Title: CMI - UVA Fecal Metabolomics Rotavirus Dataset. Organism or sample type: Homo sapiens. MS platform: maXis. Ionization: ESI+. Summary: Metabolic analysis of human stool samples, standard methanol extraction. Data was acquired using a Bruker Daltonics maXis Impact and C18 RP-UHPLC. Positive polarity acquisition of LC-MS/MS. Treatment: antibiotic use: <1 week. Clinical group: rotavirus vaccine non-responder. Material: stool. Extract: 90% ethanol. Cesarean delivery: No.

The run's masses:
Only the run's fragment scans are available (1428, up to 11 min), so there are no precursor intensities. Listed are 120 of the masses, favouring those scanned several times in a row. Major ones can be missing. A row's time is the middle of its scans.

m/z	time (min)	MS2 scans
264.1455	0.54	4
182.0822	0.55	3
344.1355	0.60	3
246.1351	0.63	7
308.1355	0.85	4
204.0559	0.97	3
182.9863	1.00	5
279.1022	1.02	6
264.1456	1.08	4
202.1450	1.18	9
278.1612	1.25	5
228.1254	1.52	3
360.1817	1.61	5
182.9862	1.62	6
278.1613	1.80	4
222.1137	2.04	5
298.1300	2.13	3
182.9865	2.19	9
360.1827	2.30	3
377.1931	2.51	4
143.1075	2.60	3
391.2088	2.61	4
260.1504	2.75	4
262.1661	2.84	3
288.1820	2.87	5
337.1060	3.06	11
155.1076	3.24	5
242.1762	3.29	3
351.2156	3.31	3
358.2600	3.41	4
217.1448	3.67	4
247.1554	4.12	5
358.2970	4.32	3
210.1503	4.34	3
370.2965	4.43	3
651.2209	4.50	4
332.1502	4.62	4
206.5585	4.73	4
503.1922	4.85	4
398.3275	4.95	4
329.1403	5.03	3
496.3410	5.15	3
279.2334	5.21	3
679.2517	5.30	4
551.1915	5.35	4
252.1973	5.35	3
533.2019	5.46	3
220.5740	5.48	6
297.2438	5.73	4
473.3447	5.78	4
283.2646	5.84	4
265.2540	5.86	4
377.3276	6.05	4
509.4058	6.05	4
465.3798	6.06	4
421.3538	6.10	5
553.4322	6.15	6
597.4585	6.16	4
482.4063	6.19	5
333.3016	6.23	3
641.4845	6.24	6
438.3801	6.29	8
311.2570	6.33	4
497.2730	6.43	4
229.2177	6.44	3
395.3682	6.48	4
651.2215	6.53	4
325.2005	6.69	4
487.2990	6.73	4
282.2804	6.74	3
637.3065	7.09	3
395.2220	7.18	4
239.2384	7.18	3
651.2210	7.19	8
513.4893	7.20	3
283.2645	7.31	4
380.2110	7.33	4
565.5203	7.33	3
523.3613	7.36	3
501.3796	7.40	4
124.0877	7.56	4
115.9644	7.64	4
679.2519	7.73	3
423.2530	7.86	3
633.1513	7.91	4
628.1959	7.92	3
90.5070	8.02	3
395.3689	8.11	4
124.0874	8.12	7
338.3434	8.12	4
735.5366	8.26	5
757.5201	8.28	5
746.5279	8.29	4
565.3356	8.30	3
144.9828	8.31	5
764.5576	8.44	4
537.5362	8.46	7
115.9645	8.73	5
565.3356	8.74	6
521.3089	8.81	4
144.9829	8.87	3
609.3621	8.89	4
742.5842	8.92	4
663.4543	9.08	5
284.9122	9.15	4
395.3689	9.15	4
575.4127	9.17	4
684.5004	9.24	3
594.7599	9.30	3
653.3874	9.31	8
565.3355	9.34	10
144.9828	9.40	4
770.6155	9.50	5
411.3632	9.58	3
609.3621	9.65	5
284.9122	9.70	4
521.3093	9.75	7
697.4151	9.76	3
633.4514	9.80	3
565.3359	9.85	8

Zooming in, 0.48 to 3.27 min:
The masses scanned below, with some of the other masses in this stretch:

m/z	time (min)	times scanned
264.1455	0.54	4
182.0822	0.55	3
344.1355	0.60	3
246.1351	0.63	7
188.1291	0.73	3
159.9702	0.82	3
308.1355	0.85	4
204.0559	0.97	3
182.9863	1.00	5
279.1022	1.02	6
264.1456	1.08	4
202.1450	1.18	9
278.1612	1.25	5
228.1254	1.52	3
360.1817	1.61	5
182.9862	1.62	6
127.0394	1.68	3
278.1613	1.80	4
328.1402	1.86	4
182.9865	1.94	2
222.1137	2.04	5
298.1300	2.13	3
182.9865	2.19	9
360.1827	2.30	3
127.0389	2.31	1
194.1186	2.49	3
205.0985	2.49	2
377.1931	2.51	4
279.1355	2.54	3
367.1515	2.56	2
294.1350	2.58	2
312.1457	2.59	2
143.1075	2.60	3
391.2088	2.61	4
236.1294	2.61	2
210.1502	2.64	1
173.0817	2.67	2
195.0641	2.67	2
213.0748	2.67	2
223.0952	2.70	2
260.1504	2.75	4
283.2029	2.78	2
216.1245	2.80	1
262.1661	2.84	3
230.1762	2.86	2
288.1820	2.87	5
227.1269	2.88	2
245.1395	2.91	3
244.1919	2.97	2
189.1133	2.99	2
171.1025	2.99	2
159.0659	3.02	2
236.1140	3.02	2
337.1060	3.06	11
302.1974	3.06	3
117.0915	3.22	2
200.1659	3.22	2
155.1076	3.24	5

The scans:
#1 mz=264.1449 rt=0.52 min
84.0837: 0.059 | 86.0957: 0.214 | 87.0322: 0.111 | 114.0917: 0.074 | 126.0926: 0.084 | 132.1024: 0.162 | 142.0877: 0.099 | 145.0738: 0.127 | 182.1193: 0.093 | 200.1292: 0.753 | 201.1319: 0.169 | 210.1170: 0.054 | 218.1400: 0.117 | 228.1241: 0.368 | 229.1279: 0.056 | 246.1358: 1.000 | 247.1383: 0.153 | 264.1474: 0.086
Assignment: C11H22NO6+; most likely C11H21NO6 as [M+H]+. No structure assigned. Confidence 0.95. Likely class: Carboxylic acids and derivatives.
Candidates for C11H21NO6 [M+H]+, with the chance of each:
- CC(C)CC(NCC(=O)C(O)C(O)CO)C(=O)O (19%)
- CC(C)CC(NCC1(O)OCC(O)C1O)C(=O)O (in silico) (11%)
- CCC(C)C(NCC(=O)C(O)C(O)CO)C(=O)O (4%)
- not listed (66%)
Peak assignments:
- 264.1474: C11H22NO6+ precursor
- 246.1358: C11H20NO5+ (loss of H2O)
- 228.1241: C11H18NO4+ (loss of 2 H2O)
- 218.1400: C10H20NO4+ (loss of CH2O2)
- 200.1292: C10H18NO3+ (loss of CH2O2 + H2O)
- 182.1193: C10H16NO2+
- 142.0877: C7H12NO2+ (loss of C4H10O4)
- 132.1024: C6H14NO2+ (loss of C5H8O4)
- 126.0926: C7H12NO+ (loss of C4H10O5)
- 114.0917: C6H12NO+ (loss of C5H10O5)

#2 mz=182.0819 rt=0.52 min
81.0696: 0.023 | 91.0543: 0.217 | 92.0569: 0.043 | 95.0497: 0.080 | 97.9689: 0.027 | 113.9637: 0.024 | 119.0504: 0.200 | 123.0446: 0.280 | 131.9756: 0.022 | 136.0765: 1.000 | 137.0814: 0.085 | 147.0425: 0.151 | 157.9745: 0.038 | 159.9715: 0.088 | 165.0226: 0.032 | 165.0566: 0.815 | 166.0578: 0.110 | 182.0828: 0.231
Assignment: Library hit: Tyrosine; C9H11NO3; [M+H]+; NC(Cc1ccc(O)cc1)C(=O)O. Belongs to Organic acids and derivatives / Carboxylic acids and derivatives.
Peak assignments:
- 182.0828: C9H12NO3+ precursor
- 136.0765: C8H10NO+ (loss of CH2O2)
- 123.0446: C7H7O2+ (loss of C2H5NO)
- 119.0504: C8H7O+ (loss of CH5NO2)
- 95.0497: C6H7O+ (loss of C3H5NO2)
- 91.0543: C7H7+ (loss of C2H5NO3)

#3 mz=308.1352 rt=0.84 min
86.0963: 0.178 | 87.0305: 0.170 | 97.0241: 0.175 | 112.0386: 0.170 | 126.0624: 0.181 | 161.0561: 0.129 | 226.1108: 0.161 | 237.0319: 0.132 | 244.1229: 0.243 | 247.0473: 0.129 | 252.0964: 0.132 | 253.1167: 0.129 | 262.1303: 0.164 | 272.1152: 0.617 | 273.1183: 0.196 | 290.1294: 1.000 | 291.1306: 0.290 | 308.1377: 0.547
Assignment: Neutral losses: 2 H2O to 272.1152, CH2O2 to 262.1303. Fragments with one fitting formula: 86.0963 C5H12N+. Possible markers: 86.0963 (leucine or isoleucine immonium).

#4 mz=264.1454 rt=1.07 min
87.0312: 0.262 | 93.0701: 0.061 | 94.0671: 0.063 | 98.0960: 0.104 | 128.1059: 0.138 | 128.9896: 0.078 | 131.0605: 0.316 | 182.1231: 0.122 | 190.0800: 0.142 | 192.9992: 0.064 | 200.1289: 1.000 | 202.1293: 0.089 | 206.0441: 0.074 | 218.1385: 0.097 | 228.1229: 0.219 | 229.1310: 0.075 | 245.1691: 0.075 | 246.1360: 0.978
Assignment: The ion is C11H22NO6+. Confidence 0.92. Likely class: Carboxylic acids and derivatives.
Peak assignments:
- 246.1360: C11H20NO5+ (loss of H2O)
- 228.1229: C11H18NO4+ (loss of 2 H2O)
- 218.1385: C10H20NO4+ (loss of CH2O2)
- 200.1289: C10H18NO3+ (loss of CH2O2 + H2O)
- 98.0960: C6H12N+ (loss of C5H10O6)
- 93.0701: C7H9+

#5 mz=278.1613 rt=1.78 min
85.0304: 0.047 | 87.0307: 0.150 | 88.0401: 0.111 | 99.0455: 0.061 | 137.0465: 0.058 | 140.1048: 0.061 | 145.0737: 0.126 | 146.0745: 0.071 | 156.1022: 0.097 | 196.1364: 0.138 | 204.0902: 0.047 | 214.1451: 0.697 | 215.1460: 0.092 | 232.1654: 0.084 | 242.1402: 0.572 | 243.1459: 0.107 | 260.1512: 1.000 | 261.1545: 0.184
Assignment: C12H24NO6+; most likely C12H23NO6 as [M+H]+. No structure assigned. Confidence 0.95.
Peak assignments:
- 260.1512: C12H22NO5+ (loss of H2O)
- 242.1402: C12H20NO4+ (loss of 2 H2O)
- 214.1451: C11H20NO3+ (loss of CH2O2 + H2O)
- 156.1022: C8H14NO2+ (loss of C4H10O4)
- 88.0401: C3H6NO2+ (loss of C9H18O4)

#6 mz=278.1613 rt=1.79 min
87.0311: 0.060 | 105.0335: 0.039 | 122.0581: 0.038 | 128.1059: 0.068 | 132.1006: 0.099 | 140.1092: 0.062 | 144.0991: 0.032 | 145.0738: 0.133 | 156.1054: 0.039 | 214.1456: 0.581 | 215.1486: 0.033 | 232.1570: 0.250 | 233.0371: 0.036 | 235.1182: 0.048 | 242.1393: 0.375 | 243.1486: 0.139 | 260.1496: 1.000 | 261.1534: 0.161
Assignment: C12H24NO6+; most likely C12H23NO6 as [M+H]+. No structure assigned. Confidence 0.97.
Peak assignments:
- 260.1496: C12H22NO5+ (loss of H2O)
- 242.1393: C12H20NO4+ (loss of 2 H2O)
- 235.1182: C10H19O6+ (loss of C2H5N)
- 214.1456: C11H20NO3+ (loss of CH2O2 + H2O)

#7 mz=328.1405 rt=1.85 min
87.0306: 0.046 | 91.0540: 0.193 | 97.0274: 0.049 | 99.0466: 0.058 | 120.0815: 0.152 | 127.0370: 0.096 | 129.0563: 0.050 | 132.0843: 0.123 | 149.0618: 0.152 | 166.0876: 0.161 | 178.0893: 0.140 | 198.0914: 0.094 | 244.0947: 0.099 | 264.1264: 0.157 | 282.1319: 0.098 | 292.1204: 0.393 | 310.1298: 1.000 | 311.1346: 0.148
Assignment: C15H22NO7+; most likely C15H21NO7 as [M+H]+. No structure assigned. Confidence 0.96.
Candidates for C15H21NO7 [M+H]+, with the chance of each:
- O=CC(NC(Cc1ccccc1)C(=O)O)C(O)C(O)C(O)CO (32%)
- not listed (68%)
Peak assignments:
- 310.1298: C15H20NO6+ (loss of H2O)
- 292.1204: C15H18NO5+ (loss of 2 H2O)
- 198.0914: C13H12NO+
- 166.0876: C9H12NO2+ (loss of C6H10O5)
- 120.0815: C8H10N+
- 91.0540: C7H7+

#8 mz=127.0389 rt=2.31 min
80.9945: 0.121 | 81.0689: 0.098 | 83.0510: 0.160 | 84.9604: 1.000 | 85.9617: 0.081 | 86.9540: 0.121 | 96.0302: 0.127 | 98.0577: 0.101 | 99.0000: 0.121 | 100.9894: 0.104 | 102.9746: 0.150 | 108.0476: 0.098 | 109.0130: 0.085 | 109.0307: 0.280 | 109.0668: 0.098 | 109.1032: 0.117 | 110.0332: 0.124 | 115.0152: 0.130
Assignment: Best ion formula, uncertain: C6H7O3+. This scan alone may not settle the call. Some main peaks are unassigned, so the spectrum may be mixed.

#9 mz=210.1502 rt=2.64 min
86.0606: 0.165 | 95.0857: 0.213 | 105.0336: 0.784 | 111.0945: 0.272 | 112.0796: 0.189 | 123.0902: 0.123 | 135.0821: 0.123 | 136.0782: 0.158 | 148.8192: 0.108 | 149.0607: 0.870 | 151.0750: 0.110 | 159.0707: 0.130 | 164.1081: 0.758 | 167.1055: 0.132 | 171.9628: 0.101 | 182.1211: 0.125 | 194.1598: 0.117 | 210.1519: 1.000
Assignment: Neutral losses: C2H6O to 164.1081. Fragments with one fitting formula: 164.1081 C10H14NO+, 95.0857 C7H11+, 86.0606 C4H8NO+. Tentative formulas, best first: C12H20NO2+, score 0.16.

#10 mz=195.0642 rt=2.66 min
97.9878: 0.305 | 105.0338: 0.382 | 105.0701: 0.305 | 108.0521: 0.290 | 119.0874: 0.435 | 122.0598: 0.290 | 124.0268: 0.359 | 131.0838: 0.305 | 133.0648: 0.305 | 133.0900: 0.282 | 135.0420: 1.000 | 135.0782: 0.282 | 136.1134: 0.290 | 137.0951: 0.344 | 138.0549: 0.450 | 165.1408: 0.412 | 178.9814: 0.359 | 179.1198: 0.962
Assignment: The ion is C8H12NaO4+. Another ion of the same compound would help confirm this. Some main peaks are unassigned, so the spectrum may be mixed.

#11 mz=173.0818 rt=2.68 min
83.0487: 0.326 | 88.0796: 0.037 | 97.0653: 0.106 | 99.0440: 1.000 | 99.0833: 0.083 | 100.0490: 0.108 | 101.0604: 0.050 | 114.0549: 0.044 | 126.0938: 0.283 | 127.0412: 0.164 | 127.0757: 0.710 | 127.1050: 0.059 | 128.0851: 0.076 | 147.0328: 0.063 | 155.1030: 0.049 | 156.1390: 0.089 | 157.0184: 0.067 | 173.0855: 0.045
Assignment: Best ion formula, uncertain: C8H13O4+. This scan alone may not settle the call. Confidence 0.90.
Peak assignments:
- 127.0757: C7H11O2+ (loss of CH2O2)
- 101.0604: C5H9O2+ (loss of C3H4O2)
- 99.0440: C5H7O2+ (loss of C3H6O2)
- 97.0653: C6H9O+ (loss of C2H4O3)
- 83.0487: C5H7O+ (loss of C3H6O3)

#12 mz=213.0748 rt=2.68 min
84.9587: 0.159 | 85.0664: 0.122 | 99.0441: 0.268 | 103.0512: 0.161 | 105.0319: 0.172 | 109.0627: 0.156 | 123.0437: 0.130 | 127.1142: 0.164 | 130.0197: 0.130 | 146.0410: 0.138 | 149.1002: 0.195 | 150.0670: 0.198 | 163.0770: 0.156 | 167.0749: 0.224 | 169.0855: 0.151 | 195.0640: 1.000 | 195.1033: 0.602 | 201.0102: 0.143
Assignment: Neutral losses: H2O to 195.0640, CO2 to 169.0855.

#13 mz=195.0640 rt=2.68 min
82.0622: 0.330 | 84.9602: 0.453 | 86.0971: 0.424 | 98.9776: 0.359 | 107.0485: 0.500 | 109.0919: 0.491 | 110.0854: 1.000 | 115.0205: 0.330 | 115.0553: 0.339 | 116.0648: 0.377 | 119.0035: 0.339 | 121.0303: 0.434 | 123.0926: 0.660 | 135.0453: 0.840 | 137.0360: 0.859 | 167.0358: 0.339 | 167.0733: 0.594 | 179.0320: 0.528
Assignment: Unassigned.

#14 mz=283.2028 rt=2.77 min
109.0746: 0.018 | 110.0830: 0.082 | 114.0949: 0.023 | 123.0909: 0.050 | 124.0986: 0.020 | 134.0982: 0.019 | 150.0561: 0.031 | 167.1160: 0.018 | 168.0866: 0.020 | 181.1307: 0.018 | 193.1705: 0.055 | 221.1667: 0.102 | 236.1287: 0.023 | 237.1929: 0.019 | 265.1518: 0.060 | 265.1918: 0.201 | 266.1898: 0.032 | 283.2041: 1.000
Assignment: C15H27N2O3+; most likely C15H26N2O3 as [M+H]+. No structure assigned. Confidence 0.83.
Candidates for C15H26N2O3 [M+H]+, with the chance of each:
- Cadiamine, OCC1CC(C2CCCC(O)=N2)CN2CCC(O)CC12 (31%)
- not listed (69%)
Peak assignments:
- 283.2041: C15H27N2O3+ precursor
- 265.1918: C15H25N2O2+ (loss of H2O)
- 221.1667: C13H21N2O+ (loss of C2H6O2)
- 193.1705: C12H21N2+ (loss of C3H6O3)
- 150.0561: C8H8NO2+

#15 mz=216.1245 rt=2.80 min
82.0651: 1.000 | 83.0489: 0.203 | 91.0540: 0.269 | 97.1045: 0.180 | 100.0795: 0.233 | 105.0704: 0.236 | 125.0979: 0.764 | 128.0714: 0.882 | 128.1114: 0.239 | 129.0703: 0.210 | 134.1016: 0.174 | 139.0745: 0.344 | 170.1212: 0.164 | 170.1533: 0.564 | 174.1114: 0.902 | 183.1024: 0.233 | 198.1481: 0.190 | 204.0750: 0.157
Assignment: C10H18NO4+; most likely C10H17NO4 as [M+H]+. No structure assigned.

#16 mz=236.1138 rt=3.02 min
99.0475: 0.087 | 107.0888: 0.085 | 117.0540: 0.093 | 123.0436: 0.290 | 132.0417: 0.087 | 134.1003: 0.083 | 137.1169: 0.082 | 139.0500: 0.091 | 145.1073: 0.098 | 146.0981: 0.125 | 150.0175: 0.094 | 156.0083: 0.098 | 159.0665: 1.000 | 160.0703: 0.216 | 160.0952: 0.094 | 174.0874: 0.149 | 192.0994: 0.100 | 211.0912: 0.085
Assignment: [M+NH4]+ of C9H14O6; best candidate, uncertain: triacetin, CC(=O)OCC(COC(C)=O)OC(C)=O. Confidence 0.58.
Candidates for C9H14O6 [M+NH4]+, with the chance of each:
- triacetin, CC(=O)OCC(COC(C)=O)OC(C)=O (58%)
- not listed (42%)
Peak assignments:
- 159.0665: C7H11O4+ (loss of C2H7NO2)
- 123.0436: C7H7O2+

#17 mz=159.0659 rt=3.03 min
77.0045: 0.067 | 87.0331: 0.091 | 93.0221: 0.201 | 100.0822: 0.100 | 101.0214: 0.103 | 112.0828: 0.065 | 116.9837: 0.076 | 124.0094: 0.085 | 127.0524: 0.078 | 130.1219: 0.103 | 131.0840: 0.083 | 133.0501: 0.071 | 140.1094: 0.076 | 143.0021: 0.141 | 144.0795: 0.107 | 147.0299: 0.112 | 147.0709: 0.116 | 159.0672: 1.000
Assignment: Best ion formula, uncertain: C7H11O4+. Possibly formed in the source.

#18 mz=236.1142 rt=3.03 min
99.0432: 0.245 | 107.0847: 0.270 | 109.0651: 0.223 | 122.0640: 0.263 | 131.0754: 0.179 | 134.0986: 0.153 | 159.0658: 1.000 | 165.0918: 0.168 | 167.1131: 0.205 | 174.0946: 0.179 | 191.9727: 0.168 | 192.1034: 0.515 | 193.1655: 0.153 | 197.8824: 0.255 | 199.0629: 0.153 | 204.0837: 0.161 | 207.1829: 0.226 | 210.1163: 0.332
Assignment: Best ion formula, uncertain: C9H18NO6+. This scan alone may not settle the call.

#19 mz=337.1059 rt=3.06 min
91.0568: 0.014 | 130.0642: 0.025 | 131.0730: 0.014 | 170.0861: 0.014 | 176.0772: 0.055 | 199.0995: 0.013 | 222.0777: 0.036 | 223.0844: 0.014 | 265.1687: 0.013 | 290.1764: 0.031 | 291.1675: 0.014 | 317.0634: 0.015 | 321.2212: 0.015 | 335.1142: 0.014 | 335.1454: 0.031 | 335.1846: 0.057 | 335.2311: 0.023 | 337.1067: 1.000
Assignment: Best ion formula, uncertain: C18H18NaO5+. This scan alone may not settle the call.

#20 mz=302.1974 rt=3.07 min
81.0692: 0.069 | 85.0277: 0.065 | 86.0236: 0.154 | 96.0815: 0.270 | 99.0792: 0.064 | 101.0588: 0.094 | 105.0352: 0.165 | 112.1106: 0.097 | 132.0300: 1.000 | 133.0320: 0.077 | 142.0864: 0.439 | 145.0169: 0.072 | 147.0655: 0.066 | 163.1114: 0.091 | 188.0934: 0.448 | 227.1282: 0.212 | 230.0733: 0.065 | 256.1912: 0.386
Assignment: C15H28NO5+; most likely C15H27NO5 as [M+H]+. No structure assigned. Confidence 0.75.
Peak assignments:
- 256.1912: C14H26NO3+ (loss of CH2O2)
- 227.1282: C12H19O4+ (loss of C3H9NO)
- 188.0934: C8H14NO4+ (loss of C7H14O)
- 147.0655: C6H11O4+ (loss of C9H17NO)
- 142.0864: C7H12NO2+ (loss of C8H16O3)
- 132.0300: C4H6NO4+ (loss of C11H22O)
- 96.0815: C6H10N+
- 86.0236: C3H4NO2+
- 81.0692: C6H9+

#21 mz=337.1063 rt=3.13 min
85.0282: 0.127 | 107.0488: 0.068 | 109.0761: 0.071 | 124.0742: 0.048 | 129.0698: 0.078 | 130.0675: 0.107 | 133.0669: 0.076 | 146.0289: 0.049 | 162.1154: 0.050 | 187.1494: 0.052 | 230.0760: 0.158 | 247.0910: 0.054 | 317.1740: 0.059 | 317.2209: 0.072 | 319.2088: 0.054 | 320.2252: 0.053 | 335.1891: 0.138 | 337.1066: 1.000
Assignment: Best ion formula, uncertain: C18H18NaO5+. This scan alone may not settle the call.

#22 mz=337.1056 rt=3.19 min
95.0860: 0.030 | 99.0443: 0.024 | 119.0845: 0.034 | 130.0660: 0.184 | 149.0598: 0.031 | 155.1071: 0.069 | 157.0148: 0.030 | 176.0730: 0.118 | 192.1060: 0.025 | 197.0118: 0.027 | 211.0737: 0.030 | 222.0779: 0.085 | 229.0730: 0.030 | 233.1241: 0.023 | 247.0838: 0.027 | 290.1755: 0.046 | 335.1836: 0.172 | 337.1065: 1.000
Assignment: Best ion formula, uncertain: C18H18NaO5+. This scan alone may not settle the call.

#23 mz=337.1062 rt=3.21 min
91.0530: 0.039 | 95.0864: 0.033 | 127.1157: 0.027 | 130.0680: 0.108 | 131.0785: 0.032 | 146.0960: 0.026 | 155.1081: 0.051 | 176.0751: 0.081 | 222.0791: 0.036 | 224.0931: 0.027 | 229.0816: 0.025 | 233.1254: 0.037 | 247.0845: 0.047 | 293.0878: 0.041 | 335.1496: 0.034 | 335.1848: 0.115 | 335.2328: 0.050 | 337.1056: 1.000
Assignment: Best ion formula, uncertain: C18H18NaO5+. This scan alone may not settle the call.

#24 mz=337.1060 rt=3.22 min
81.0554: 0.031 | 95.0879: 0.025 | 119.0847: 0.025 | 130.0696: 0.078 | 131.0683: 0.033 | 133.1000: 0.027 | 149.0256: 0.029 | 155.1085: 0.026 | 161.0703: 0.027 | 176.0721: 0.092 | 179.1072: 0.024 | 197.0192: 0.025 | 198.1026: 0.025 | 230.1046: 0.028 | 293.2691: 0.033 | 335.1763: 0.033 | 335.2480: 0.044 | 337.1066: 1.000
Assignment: Best ion formula, uncertain: C18H18NaO5+. This scan alone may not settle the call.

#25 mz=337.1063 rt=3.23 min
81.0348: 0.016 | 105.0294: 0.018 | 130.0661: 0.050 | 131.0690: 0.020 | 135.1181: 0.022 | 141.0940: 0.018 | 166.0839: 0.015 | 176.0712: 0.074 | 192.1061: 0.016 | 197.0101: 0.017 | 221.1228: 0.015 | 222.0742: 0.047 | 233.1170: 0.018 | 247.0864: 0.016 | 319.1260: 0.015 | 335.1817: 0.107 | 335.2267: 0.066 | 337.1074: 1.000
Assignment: Best ion formula, uncertain: C18H18NaO5+. This scan alone may not settle the call.

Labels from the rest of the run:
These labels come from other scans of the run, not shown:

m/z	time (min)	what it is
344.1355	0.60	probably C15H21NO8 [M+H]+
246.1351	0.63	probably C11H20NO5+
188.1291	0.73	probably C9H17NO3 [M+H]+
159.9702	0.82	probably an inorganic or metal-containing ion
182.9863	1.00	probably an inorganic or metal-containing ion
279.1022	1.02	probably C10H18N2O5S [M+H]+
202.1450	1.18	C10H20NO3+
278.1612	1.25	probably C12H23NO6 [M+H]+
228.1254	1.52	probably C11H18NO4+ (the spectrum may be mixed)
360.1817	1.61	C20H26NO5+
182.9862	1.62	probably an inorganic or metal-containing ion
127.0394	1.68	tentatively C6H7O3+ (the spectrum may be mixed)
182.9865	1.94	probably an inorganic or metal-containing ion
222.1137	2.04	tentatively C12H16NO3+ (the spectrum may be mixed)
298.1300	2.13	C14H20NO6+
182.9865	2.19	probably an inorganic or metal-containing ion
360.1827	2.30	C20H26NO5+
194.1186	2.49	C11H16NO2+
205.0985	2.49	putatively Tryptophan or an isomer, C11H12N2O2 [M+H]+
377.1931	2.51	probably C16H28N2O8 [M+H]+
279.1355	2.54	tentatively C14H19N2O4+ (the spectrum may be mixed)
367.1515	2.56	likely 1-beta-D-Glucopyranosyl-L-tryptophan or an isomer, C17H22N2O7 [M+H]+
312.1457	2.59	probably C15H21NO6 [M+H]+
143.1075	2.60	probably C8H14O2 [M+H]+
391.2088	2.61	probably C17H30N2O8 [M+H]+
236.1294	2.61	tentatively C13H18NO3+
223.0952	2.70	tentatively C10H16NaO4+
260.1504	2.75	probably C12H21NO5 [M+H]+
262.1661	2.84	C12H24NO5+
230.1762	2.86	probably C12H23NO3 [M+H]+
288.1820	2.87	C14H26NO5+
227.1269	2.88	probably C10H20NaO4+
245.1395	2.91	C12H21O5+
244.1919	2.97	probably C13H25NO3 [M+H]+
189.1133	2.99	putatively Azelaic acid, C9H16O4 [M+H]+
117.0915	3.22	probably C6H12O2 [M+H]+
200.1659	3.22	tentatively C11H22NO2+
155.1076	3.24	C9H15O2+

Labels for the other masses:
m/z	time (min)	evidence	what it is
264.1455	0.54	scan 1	probably C11H21NO6 [M+H]+
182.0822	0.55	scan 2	putatively Tyrosine, C9H11NO3 [M+H]+
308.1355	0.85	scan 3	not assigned
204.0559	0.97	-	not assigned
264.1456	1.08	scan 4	C11H22NO6+
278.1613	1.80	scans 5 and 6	probably C12H23NO6 [M+H]+
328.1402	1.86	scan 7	probably C15H21NO7 [M+H]+
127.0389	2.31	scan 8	tentatively C6H7O3+ (the spectrum may be mixed)
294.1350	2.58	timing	probably [M+H-H2O]+ of the molecule that gives 312.1457 (C15H21NO6)
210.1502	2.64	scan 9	not assigned
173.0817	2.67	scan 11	tentatively C8H13O4+
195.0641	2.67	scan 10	probably C8H12NaO4+ (the spectrum may be mixed)
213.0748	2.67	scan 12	not assigned
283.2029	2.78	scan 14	probably C15H26N2O3 [M+H]+
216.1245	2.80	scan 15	probably C10H17NO4 [M+H]+
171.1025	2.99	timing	probably [M+H-H2O]+ of the molecule that gives 189.1133 (putatively Azelaic acid)
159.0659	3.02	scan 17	tentatively C7H11O4+
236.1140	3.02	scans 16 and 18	tentatively triacetin, C9H14O6 [M+NH4]+
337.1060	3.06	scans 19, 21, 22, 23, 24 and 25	tentatively C18H18NaO5+
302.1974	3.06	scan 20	probably C15H27NO5 [M+H]+

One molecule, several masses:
- At 2.59 min, 2 masses probably come from one molecule, C15H21NO6: 312.1457 [M+H]+ and 294.1350 [M+H-H2O]+.
- At 2.99 min, 2 masses probably come from one molecule, putatively Azelaic acid (C9H16O4): 189.1133 [M+H]+ and 171.1025 [M+H-H2O]+.